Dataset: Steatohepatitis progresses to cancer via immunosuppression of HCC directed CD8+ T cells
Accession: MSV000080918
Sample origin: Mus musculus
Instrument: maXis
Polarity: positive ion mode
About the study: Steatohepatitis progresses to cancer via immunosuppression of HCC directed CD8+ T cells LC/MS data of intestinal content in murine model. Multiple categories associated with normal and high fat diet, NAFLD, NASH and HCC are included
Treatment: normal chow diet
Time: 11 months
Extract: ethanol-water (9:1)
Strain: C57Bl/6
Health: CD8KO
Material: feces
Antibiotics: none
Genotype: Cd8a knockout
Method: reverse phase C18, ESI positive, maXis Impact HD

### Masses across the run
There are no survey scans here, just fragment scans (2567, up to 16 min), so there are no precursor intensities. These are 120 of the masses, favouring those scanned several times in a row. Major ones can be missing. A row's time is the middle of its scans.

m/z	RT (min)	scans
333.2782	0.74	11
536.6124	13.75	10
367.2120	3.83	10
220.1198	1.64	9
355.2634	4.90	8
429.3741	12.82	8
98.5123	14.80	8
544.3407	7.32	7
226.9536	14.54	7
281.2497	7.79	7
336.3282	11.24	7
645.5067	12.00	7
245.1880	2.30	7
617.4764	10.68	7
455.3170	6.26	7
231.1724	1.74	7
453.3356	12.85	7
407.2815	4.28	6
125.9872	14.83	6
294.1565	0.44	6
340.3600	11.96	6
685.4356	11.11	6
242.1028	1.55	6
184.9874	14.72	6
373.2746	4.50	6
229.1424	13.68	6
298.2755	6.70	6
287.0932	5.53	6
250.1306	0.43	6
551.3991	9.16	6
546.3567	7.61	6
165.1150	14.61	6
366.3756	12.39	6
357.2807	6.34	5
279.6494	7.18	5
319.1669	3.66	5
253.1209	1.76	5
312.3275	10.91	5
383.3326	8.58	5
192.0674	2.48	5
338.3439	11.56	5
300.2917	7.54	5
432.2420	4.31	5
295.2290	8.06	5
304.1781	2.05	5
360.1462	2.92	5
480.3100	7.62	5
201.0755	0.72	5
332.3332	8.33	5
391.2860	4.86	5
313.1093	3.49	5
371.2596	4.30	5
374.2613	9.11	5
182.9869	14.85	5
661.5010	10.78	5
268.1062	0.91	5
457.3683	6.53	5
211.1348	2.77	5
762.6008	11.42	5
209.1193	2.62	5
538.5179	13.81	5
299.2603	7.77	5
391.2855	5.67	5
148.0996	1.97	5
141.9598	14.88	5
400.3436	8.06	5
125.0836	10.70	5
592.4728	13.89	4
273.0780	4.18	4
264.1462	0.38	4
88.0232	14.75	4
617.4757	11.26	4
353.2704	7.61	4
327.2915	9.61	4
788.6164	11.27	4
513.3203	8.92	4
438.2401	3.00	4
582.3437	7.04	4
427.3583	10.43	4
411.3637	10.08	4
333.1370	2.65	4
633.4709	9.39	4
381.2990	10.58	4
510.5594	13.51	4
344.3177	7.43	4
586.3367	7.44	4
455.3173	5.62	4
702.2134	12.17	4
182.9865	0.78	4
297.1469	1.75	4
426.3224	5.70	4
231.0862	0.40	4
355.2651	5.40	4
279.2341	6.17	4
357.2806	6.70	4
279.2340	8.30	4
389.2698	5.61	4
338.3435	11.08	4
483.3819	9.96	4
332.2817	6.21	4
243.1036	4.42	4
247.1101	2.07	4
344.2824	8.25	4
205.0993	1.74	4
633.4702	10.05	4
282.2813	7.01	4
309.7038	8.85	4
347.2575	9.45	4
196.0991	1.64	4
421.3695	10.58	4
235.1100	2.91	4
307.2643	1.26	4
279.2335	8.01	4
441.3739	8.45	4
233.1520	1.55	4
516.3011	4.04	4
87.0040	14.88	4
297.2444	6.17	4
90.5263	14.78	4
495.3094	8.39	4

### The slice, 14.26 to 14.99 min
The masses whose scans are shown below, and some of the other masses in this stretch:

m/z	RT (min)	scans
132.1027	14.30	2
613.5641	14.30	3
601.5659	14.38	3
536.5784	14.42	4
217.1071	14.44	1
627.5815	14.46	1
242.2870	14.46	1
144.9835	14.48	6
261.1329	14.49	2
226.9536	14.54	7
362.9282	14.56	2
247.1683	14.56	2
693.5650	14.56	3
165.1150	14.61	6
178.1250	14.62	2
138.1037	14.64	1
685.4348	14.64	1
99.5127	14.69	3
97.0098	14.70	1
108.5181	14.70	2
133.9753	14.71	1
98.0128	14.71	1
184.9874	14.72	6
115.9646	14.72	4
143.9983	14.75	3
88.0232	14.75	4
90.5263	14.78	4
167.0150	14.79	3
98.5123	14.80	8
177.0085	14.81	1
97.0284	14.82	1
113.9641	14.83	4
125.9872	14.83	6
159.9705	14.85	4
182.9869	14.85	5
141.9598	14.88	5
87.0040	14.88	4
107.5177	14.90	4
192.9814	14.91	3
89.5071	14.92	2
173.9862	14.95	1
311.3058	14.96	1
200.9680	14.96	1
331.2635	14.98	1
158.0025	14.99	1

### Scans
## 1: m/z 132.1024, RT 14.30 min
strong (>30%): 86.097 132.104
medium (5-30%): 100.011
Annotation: Ion C6H14NO2+, likely [M+H]+ of C6H13NO2; structure open. A better scan would help confirm this.
Assigned peaks: m/z 86.097 C5H12N+; m/z 132.104 C6H14NO2+ (precursor)
Candidates for C6H13NO2 [M+H]+, with the chance of each: Isoleucine, CCC(C)C(N)C(=O)O, p=0.27; Leucine, CC(C)CC(N)C(=O)O, p=0.04; other, p=0.69

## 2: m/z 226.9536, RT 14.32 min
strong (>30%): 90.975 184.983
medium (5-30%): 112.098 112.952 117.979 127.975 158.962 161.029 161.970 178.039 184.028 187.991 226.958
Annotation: Reads as salt cluster ion.

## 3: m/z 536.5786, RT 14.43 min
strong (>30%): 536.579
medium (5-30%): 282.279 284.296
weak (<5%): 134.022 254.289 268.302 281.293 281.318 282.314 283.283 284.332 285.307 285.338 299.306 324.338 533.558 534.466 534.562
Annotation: Ion formula probably C36H74NO+.
Assigned peaks: m/z 268.302 C18H38N+; m/z 282.279 C18H36NO+; m/z 284.296 C18H38NO+; m/z 284.332 C19H42N+; m/z 536.579 C36H74NO+ (precursor)
Candidates for C36H73NO [M+H]+, with the chance of each: N-octadecyloctadecanamide, CCCCCCCCCCCCCCCCCCNC(=O)CCCCCCCCCCCCCCCCC, p=0.18; N-octadecan-3-yloctadecanamide, CCCCCCCCCCCCCCCCCC(=O)NC(CC)CCCCCCCCCCCCCCC, p=0.05; 16-methyl-N-(16-methylheptadecyl)heptadecanamide, CC(C)CCCCCCCCCCCCCCCNC(=O)CCCCCCCCCCCCCCC(C)C, p=0.04; other, p=0.73

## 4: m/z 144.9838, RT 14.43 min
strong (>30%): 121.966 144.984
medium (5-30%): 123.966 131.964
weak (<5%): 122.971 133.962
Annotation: Ion formula probably C5H2N2NaS+. A better scan would help confirm this. Some main peaks are unassigned, so the spectrum may be mixed.

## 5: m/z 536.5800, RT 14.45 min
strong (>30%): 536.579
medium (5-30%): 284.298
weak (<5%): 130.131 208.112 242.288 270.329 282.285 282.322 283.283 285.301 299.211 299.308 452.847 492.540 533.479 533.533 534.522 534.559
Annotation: Ion formula probably C36H74NO+.

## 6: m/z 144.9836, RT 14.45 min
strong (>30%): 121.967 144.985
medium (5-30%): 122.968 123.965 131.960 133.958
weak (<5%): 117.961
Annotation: Ion formula probably C5H2N2NaS+. A better scan would help confirm this. Some main peaks are unassigned, so the spectrum may be mixed.

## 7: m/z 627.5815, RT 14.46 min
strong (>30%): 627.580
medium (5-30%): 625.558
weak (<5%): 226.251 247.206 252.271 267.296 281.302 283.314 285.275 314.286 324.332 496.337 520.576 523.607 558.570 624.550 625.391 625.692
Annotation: Unknown.

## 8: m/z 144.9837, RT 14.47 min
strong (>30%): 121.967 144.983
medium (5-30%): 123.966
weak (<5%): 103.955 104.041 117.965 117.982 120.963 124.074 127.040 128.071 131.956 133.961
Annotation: Reads as inorganic or metal-containing ion.

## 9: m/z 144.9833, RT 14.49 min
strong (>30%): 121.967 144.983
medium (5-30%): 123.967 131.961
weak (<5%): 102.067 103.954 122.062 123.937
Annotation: Ion formula probably C5H2N2NaS+. A better scan would help confirm this. Some main peaks are unassigned, so the spectrum may be mixed.

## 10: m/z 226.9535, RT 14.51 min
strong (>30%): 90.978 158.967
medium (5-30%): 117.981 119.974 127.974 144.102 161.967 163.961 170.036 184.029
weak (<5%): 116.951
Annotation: Reads as salt cluster ion.

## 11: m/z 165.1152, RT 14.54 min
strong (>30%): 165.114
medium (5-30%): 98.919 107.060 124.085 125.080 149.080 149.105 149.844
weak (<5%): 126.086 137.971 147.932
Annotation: Ion formula C8H13N4+; adduct and structure open. A better scan would help confirm this.

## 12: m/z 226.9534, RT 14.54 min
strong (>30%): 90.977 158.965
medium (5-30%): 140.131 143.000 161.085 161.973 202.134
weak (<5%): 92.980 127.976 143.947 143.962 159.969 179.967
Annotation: Reads as salt cluster ion.

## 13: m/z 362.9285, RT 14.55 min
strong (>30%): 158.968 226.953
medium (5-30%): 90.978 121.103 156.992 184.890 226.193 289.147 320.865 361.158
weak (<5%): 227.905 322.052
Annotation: Reads as salt cluster ion.

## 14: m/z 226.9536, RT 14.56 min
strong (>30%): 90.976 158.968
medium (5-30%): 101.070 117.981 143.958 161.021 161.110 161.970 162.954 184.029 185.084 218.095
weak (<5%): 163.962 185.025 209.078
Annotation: Reads as salt cluster ion.

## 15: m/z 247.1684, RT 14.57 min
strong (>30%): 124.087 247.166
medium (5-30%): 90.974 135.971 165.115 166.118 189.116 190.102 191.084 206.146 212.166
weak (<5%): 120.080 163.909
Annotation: Ion formula C12H19N6+; adduct and structure open. A better scan would help confirm this.
Assigned peaks: m/z 124.087 C6H10N3+; m/z 165.115 C8H13N4+; m/z 189.116 C10H13N4+; m/z 247.166 C12H19N6+ (precursor)

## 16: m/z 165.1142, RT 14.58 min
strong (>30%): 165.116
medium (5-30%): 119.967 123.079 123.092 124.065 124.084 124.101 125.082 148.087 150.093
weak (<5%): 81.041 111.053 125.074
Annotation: Ion C8H13N4+, likely [M+H]+ of C8H12N4; structure open.
Assigned peaks: m/z 123.092 C7H11N2+; m/z 125.082 C5H9N4+; m/z 148.087 C8H10N3+; m/z 165.116 C8H13N4+ (precursor)
Candidates for C8H12N4 [M+H]+, with the chance of each: 4,5-dimethyl-6,7-dihydro-5H-pyrrolo[2,3-d]pyrimidin-2-amine, Cc1nc(N)nc2c1C(C)CN2, p=0.16; 5,6,7,8-tetrahydroquinazoline-2,4-diamine, Nc1nc(N)c2c(n1)CCCC2, p=0.06; other, p=0.78

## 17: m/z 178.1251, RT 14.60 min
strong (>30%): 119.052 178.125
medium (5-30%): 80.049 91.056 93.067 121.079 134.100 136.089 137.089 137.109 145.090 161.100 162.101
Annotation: Ion formula C11H16NO+; adduct and structure open. A better scan would help confirm this.

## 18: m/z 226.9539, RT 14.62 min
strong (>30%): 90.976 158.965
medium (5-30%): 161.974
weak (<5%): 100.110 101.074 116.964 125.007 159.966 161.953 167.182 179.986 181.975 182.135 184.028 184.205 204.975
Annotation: Reads as salt cluster ion.

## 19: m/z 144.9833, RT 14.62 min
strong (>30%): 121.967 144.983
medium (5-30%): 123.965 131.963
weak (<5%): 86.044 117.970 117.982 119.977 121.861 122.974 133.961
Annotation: Reads as inorganic or metal-containing ion.

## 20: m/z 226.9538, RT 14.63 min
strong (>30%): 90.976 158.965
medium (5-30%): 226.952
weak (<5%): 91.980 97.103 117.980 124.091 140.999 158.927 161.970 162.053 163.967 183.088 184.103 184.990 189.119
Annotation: Reads as salt cluster ion.

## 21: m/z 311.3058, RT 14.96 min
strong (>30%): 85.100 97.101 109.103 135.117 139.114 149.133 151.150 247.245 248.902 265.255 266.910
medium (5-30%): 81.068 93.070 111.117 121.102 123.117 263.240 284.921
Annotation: Low-mass fragments fit 151.150 C11H19+, 139.114 C9H15O+, 111.117 C8H15+, 109.103 C8H13+, 97.101 C7H13+, 85.100 C6H13+. Candidate ion formulas, none certain: C19H39N2O+, score 0.37.

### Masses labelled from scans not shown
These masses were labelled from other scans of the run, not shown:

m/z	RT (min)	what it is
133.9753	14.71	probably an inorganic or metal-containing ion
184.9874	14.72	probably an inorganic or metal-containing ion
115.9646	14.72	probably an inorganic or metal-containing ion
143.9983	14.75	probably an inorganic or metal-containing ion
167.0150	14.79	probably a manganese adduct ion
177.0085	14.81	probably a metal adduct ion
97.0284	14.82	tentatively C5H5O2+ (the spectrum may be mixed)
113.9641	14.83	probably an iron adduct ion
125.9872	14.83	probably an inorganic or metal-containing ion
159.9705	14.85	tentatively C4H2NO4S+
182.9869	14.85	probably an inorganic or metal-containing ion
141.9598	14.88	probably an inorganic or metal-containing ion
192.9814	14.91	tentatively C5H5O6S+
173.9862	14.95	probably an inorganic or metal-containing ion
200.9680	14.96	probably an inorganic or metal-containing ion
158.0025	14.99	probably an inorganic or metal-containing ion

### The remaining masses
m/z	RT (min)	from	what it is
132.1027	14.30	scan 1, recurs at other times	probably C6H13NO2 [M+H]+ (perhaps background, or a peak's tail)
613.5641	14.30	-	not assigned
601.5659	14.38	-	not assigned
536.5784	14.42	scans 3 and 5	tentatively C36H74NO+
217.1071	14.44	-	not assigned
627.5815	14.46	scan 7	not assigned
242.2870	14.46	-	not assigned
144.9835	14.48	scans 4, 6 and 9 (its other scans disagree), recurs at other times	tentatively C5H2N2NaS+ (the spectrum may be mixed) (perhaps background, or a peak's tail)
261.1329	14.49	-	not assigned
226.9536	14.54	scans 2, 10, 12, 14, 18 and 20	probably a salt cluster ion
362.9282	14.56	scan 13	probably a salt cluster ion
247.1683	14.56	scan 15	probably C12H19N6+
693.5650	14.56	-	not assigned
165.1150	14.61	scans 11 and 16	probably C8H12N4 [M+H]+
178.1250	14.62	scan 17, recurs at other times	probably C11H16NO+ (perhaps background, or a peak's tail)
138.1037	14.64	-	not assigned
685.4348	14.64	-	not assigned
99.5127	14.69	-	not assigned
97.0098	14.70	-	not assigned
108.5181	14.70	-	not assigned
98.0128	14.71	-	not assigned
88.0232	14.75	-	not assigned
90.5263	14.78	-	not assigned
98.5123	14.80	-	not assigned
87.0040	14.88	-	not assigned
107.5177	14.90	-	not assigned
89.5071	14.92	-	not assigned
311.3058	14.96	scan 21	not assigned
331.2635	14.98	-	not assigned